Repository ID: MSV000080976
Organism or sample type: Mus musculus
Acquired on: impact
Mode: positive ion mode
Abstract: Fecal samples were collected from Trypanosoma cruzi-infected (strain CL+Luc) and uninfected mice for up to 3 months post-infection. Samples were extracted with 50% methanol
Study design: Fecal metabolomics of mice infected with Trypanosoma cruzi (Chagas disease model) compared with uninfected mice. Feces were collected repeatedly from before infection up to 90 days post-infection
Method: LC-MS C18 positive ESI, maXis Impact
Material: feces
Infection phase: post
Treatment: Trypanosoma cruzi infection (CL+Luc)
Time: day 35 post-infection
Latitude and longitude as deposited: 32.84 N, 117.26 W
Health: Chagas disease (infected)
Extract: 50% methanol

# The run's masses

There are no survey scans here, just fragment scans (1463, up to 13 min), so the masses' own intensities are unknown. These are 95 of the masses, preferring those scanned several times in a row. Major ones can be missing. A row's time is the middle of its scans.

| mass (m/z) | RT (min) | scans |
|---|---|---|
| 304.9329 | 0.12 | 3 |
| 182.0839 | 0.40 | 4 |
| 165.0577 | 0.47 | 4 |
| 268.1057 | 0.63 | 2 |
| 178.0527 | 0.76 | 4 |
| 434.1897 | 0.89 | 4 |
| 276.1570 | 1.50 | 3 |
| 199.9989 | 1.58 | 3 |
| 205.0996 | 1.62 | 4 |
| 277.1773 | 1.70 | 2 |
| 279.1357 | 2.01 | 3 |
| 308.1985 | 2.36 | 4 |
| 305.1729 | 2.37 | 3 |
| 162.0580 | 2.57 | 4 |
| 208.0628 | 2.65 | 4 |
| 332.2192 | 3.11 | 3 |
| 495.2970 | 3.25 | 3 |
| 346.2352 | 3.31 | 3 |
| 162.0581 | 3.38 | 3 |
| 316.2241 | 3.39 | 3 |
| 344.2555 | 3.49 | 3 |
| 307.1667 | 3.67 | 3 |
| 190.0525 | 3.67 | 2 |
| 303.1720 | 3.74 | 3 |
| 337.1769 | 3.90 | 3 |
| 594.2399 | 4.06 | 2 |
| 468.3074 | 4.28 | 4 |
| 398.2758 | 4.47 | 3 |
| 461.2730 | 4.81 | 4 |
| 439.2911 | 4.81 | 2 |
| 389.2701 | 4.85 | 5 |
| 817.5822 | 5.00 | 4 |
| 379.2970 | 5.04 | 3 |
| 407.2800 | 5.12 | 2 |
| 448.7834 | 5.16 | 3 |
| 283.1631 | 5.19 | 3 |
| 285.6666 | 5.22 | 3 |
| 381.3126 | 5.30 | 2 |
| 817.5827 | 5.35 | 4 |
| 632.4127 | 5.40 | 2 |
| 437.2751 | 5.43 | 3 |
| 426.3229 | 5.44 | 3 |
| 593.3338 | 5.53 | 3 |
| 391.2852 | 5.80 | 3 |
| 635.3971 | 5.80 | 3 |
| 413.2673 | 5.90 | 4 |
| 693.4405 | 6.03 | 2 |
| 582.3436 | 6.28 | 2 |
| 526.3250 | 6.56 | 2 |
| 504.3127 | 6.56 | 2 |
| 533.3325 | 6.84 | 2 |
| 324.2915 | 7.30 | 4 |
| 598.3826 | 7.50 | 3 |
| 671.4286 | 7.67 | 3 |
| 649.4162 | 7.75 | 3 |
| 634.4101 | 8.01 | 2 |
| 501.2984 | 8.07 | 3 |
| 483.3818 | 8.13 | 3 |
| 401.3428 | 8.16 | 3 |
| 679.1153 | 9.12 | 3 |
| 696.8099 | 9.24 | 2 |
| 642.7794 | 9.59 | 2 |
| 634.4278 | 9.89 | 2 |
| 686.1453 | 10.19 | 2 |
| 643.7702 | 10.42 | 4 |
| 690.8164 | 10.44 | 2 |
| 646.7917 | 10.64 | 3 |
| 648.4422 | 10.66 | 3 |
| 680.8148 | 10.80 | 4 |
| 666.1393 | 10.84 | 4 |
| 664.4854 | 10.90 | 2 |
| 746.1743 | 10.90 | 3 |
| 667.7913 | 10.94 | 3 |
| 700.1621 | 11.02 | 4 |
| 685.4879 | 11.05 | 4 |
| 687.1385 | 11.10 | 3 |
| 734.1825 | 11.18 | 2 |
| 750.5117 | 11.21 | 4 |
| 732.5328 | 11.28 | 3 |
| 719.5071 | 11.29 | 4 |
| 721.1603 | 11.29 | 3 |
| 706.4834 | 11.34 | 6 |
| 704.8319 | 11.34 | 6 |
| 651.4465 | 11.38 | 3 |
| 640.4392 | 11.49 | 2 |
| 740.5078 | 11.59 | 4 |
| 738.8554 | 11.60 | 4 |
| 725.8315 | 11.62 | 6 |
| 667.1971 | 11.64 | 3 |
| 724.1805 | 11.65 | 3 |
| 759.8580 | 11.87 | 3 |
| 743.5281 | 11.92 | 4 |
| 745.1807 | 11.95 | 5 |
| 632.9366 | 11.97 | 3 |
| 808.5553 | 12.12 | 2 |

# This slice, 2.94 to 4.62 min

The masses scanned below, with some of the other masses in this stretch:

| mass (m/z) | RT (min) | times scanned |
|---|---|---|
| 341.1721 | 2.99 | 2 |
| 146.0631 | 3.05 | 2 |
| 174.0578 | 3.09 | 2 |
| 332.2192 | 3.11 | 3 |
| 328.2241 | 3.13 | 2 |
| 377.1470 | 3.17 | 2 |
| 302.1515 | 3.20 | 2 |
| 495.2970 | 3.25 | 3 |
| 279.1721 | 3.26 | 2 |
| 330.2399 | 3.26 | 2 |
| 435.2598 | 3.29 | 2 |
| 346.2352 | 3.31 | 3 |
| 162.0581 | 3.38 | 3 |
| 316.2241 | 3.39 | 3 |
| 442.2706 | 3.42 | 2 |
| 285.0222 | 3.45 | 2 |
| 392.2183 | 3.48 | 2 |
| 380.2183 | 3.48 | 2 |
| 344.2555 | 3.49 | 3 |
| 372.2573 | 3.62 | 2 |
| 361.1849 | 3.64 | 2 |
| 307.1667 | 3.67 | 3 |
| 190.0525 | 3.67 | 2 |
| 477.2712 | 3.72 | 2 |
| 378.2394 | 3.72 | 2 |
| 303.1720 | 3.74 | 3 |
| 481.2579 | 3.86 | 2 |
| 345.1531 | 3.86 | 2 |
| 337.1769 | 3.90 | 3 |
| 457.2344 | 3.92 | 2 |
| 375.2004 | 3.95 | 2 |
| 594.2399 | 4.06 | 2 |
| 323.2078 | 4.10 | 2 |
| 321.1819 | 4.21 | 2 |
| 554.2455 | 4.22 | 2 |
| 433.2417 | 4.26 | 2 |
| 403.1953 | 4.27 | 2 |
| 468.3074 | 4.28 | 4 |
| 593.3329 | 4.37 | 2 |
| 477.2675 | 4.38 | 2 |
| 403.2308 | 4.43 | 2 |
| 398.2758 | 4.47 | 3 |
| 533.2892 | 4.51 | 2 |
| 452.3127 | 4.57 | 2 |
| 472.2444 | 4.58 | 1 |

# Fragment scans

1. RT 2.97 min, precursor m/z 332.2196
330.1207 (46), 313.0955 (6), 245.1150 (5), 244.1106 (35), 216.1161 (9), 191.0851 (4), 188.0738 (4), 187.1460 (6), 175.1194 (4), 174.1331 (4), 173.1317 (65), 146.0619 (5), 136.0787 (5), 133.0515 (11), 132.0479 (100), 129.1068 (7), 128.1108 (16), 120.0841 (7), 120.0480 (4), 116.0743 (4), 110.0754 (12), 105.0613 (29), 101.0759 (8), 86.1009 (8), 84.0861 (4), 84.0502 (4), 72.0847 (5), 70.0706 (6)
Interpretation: Ion C15H30N3O5+, likely [M+H]+ of C15H29N3O5; structure open. Some main peaks are unassigned, so the spectrum may be mixed.

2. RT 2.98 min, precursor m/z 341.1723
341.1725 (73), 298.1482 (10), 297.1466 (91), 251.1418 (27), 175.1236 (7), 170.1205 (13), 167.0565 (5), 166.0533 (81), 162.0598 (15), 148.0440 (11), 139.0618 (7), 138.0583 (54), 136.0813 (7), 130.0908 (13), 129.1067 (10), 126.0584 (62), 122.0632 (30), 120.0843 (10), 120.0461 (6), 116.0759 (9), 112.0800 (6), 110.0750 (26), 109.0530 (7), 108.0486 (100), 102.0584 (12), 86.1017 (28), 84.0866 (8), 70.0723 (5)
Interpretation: Likely metal adduct ion.

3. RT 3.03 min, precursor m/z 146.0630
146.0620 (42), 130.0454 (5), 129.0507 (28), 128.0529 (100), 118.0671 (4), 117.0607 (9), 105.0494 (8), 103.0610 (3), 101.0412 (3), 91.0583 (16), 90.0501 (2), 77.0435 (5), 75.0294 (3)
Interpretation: Ion C6H12NOS+, likely [M+H]+ of C6H11NOS; structure open. A better scan would help confirm this.
Assigned peaks:
77.0435: C3H9S+
91.0583: C4H11S+
128.0529: C6H10NS+

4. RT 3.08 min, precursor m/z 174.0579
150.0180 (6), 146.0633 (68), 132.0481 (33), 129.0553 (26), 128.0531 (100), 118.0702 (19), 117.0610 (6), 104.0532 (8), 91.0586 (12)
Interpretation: Tentative composition C7H12NO2S+.
Possible structures for C7H13NO3S [M+H-H2O]+ (probability):
N-acetyl-dl-methionine, CSCCC(NC(C)=O)C(=O)O, p=21%
something else, p=79%
Assigned peaks:
91.0586: C4H11S+
104.0532: C4H10NS+
118.0702: C5H12NS+
128.0531: C6H10NS+
132.0481: C5H10NOS+

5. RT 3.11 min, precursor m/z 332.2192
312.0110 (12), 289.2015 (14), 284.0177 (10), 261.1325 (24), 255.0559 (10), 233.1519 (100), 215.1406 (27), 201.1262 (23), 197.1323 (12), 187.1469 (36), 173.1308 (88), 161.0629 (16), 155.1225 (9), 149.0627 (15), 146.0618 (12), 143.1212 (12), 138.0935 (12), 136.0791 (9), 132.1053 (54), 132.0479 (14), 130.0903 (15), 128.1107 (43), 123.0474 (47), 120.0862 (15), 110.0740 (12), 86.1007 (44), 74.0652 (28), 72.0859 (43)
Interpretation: Tentative composition C15H30N3O5+. Some main peaks are unassigned, so the spectrum may be mixed.

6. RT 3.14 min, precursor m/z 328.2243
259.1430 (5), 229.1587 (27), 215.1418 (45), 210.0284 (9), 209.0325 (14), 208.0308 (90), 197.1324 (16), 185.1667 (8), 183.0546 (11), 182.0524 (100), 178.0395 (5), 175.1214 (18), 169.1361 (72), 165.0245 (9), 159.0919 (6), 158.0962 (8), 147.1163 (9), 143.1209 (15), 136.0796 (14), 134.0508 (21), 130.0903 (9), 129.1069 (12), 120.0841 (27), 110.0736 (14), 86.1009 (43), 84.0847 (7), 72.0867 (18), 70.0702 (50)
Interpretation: Tentative composition C16H30N3O4+. Some main peaks are unassigned, so the spectrum may be mixed.

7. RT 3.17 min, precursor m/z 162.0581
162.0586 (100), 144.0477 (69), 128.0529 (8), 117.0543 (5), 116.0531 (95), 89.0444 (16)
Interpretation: Tentative composition C6H12NO2S+. A better scan would help confirm this.
Assigned peaks:
116.0531: C5H10NS+
162.0586: precursor

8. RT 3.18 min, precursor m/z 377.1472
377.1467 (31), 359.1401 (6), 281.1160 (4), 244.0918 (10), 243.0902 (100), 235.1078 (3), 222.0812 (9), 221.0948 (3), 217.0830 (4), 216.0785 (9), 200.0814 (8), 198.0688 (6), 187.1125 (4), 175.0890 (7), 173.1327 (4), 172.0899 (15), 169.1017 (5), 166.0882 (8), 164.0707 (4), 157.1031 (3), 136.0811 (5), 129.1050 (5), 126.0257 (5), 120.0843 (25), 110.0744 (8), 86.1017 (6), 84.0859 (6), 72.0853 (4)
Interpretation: [M+H]+ of C17H20N4O6, probably Riboflavin, Cc1cc2nc3c(=O)[nH]c(=O)nc-3n(CC(O)C(O)C(O)CO)c2cc1C. Class: Pteridines and derivatives.
Possible structures for C17H20N4O6 [M+H]+ (probability):
Riboflavin, Cc1cc2nc3c(=O)[nH]c(=O)nc-3n(CC(O)C(O)C(O)CO)c2cc1C, p=84%
something else, p=16%
Assigned peaks:
166.0882: C9H12NO2+
169.1017: C13H13+
172.0899: C12H12O+•
175.0890: C10H11N2O+
187.1125: C13H15O+
198.0688: C11H8N3O+
216.0785: C11H10N3O2+
281.1160: C13H17N2O5+
359.1401: C17H19N4O5+
377.1467: precursor

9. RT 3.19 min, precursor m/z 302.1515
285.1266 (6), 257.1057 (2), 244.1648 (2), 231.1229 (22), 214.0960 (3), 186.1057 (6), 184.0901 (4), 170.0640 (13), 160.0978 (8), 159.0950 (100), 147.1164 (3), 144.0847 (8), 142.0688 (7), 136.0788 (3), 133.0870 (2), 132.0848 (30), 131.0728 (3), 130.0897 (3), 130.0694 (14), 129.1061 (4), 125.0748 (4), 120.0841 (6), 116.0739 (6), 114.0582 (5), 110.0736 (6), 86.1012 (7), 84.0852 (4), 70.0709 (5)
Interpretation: Tentative composition C16H20N3O3+. A better scan would help confirm this. Some main peaks are unassigned, so the spectrum may be mixed.

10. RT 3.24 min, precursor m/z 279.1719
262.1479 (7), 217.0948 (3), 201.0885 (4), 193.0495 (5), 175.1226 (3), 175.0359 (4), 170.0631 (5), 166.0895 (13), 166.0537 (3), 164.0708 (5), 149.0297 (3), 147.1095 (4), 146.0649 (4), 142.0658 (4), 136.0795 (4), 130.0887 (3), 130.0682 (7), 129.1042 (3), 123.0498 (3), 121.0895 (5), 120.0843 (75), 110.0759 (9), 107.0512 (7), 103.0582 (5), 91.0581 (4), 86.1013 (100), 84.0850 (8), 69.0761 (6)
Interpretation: The ion is C15H23N2O3+. A better scan would help confirm this. Some main peaks are unassigned, so the spectrum may be mixed.

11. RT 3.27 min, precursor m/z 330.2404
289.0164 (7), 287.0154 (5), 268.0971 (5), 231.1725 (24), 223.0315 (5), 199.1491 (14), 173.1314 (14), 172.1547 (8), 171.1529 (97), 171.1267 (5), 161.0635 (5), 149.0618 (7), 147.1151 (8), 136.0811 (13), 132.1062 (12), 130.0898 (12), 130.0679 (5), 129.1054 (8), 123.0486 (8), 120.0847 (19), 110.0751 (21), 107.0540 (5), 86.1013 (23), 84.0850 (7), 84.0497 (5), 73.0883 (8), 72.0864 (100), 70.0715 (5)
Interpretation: Tentative composition C16H32N3O4+. A better scan would help confirm this. Some main peaks are unassigned, so the spectrum may be mixed.

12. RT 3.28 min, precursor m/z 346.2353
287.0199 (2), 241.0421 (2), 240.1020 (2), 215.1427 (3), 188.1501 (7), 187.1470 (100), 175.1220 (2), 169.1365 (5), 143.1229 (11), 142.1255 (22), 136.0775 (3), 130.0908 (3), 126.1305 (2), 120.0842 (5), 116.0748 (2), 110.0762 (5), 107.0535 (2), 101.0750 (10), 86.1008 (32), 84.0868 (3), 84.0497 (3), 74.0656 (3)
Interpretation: Ion C16H32N3O5+, likely [M+H]+ of C16H31N3O5; structure open. A better scan would help confirm this.
Assigned peaks:
187.1470: C9H19N2O2+

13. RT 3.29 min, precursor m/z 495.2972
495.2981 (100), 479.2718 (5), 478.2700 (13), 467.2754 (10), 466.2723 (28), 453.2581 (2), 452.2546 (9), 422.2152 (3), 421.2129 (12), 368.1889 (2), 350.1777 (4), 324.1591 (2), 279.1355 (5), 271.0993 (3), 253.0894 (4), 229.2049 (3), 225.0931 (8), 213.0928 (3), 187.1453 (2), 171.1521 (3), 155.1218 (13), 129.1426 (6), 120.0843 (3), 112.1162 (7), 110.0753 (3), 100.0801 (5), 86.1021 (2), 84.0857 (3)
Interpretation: Ion C28H39N4O4+, likely [M+H]+ of C28H38N4O4; structure open. Class: Macrolactams.
Possible structures for C28H38N4O4 [M+H]+ (probability):
O=C1CC2NCCCNCCCCN(CCCN1)C(=O)CCc1ccc(O)c(c1)Oc1ccc2cc1 (in silico), p=17%
something else, p=83%
Assigned peaks:
187.1453: C9H19N2O2+
213.0928: C14H13O2+
225.0931: C15H13O2+
229.2049: C11H25N4O+
253.0894: C16H13O3+
279.1355: C14H19N2O4+
350.1777: C22H24NO3+
368.1889: C22H26NO4+
421.2129: C25H29N2O4+
466.2723: C27H36N3O4+
495.2981: precursor

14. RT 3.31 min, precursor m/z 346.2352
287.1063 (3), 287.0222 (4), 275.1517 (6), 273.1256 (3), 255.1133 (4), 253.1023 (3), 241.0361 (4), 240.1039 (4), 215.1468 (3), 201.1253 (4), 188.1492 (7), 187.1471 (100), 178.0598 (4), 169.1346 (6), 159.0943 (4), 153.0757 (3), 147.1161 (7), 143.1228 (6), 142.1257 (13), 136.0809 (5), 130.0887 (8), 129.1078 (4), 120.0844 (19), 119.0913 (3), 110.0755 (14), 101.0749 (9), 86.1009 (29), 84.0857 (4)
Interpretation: Ion C16H32N3O5+, likely [M+H]+ of C16H31N3O5; structure open.
Assigned peaks:
169.1346: C9H17N2O+
187.1471: C9H19N2O2+
201.1253: C9H17N2O3+

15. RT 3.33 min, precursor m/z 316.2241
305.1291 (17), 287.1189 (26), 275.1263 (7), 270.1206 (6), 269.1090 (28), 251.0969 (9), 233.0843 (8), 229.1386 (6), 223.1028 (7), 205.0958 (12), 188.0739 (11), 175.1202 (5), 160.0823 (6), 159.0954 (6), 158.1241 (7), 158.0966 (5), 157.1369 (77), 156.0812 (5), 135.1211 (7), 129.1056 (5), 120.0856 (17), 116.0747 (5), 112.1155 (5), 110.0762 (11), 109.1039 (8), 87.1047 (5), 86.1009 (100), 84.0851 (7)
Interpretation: Tentative composition C15H30N3O4+. A better scan would help confirm this. Some main peaks are unassigned, so the spectrum may be mixed.

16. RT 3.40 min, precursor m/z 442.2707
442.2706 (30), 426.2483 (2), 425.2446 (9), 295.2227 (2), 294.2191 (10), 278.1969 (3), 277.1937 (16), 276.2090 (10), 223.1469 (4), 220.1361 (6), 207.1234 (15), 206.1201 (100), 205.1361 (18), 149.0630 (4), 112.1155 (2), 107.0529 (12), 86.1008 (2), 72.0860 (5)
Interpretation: Ion C25H36N3O4+, likely [M+H]+ of C25H35N3O4; structure open. Class: Phenols.
Possible structures for C25H35N3O4 [M+H]+ (probability):
NCCCCN(CCCNC(=O)CCc1ccc(O)cc1)C(=O)CCc1ccc(O)cc1 (in silico), p=11%
O=C(CCc1ccc(O)cc1)NCCCCNCCCNC(=O)CCc1ccc(O)cc1 (in silico), p=5%
something else, p=84%
Assigned peaks:
205.1361: C12H17N2O+
206.1201: C12H16NO2+
220.1361: C13H18NO2+
223.1469: C12H19N2O2+
276.2090: C16H26N3O+
277.1937: C16H25N2O2+
294.2191: C16H28N3O2+
425.2446: C25H33N2O4+
442.2706: precursor

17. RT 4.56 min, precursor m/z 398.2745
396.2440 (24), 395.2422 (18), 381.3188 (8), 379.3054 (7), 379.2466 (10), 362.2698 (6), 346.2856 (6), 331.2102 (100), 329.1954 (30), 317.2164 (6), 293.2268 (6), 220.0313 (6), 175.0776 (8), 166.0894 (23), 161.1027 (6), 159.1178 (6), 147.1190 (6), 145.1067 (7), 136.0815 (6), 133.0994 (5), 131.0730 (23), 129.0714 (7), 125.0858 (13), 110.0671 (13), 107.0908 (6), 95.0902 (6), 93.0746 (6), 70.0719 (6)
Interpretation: Tentative composition C18H40NO8+. Another ion of the same compound would help confirm this.

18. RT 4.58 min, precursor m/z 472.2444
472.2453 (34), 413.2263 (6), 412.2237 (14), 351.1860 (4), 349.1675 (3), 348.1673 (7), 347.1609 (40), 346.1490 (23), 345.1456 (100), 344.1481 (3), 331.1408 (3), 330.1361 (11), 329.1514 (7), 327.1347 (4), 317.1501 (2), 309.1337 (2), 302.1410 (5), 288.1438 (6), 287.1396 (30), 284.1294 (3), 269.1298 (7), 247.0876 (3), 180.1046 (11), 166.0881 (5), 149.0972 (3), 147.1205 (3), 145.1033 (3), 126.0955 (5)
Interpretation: Ion C25H34N3O6+, likely [M+H]+ of C25H33N3O6; structure open. A better scan would help confirm this.
Assigned peaks:
166.0881: C9H12NO2+
180.1046: C10H14NO2+
269.1298: C16H17N2O2+
302.1410: C17H20NO4+
329.1514: C18H21N2O4+
330.1361: C18H20NO5+
345.1456: C18H21N2O5+
347.1609: C18H23N2O5+
412.2237: C23H30N3O4+
472.2453: precursor

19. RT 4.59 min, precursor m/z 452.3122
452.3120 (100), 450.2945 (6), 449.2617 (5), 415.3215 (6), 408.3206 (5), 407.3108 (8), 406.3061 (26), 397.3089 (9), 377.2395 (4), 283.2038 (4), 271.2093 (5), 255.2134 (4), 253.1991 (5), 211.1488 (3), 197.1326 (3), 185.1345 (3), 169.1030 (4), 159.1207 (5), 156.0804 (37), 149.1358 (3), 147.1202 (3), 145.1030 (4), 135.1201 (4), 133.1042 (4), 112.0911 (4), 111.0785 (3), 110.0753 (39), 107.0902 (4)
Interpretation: The ion is C24H42N3O5+. A better scan would help confirm this.

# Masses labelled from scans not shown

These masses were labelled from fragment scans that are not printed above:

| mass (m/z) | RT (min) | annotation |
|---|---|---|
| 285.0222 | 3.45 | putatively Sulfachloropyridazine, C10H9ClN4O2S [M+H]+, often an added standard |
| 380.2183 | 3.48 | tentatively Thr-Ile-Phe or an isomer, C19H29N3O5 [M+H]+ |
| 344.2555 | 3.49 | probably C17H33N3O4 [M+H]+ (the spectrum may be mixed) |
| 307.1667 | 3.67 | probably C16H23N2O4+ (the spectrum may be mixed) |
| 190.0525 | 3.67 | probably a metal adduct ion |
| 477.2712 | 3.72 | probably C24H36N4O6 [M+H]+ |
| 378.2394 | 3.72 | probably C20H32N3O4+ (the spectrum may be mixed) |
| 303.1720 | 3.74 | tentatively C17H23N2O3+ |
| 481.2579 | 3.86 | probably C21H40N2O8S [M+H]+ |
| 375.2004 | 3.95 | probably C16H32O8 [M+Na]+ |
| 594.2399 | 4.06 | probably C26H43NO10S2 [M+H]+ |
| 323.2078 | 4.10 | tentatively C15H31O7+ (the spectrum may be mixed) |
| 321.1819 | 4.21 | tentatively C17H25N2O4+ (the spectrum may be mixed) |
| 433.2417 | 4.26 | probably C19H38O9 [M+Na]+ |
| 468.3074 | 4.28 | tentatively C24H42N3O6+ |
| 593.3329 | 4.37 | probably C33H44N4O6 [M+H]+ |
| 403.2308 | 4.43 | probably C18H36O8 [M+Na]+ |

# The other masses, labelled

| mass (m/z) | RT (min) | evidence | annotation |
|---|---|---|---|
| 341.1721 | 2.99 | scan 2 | probably a metal adduct ion |
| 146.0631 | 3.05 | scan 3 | probably C6H11NOS [M+H]+ |
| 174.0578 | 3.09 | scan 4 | tentatively C7H12NO2S+ |
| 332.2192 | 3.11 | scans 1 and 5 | probably C15H29N3O5 [M+H]+ (the spectrum may be mixed) |
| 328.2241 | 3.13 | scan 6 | tentatively C16H30N3O4+ (the spectrum may be mixed) |
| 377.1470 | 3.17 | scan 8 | likely Riboflavin, C17H20N4O6 [M+H]+ |
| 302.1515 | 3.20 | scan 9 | tentatively C16H20N3O3+ (the spectrum may be mixed) |
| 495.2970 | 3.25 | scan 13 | probably C28H38N4O4 [M+H]+ |
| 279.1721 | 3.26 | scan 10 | probably C15H23N2O3+ (the spectrum may be mixed) |
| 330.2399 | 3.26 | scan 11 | tentatively C16H32N3O4+ (the spectrum may be mixed) |
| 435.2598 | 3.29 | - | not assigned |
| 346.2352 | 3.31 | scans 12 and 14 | probably C16H31N3O5 [M+H]+ |
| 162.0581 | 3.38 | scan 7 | tentatively C6H12NO2S+ |
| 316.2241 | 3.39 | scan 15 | tentatively C15H30N3O4+ (the spectrum may be mixed) |
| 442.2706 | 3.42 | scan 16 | probably C25H35N3O4 [M+H]+ |
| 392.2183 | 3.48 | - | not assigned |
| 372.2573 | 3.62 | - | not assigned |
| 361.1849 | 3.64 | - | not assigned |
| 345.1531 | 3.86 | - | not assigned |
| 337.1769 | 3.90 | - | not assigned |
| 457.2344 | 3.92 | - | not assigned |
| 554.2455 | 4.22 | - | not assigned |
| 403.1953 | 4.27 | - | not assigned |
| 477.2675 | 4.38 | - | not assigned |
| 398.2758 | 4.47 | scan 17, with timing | probably [M+NH4]+ of the molecule that gives 403.2308 (C18H36O8) |
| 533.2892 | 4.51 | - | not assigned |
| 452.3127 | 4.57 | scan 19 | probably C24H42N3O5+ |
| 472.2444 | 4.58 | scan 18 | probably C25H33N3O6 [M+H]+ |

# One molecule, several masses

- At 4.43 min, 2 masses probably come from one molecule, C18H36O8: 403.2308 [M+Na]+ and 398.2758 [M+NH4]+.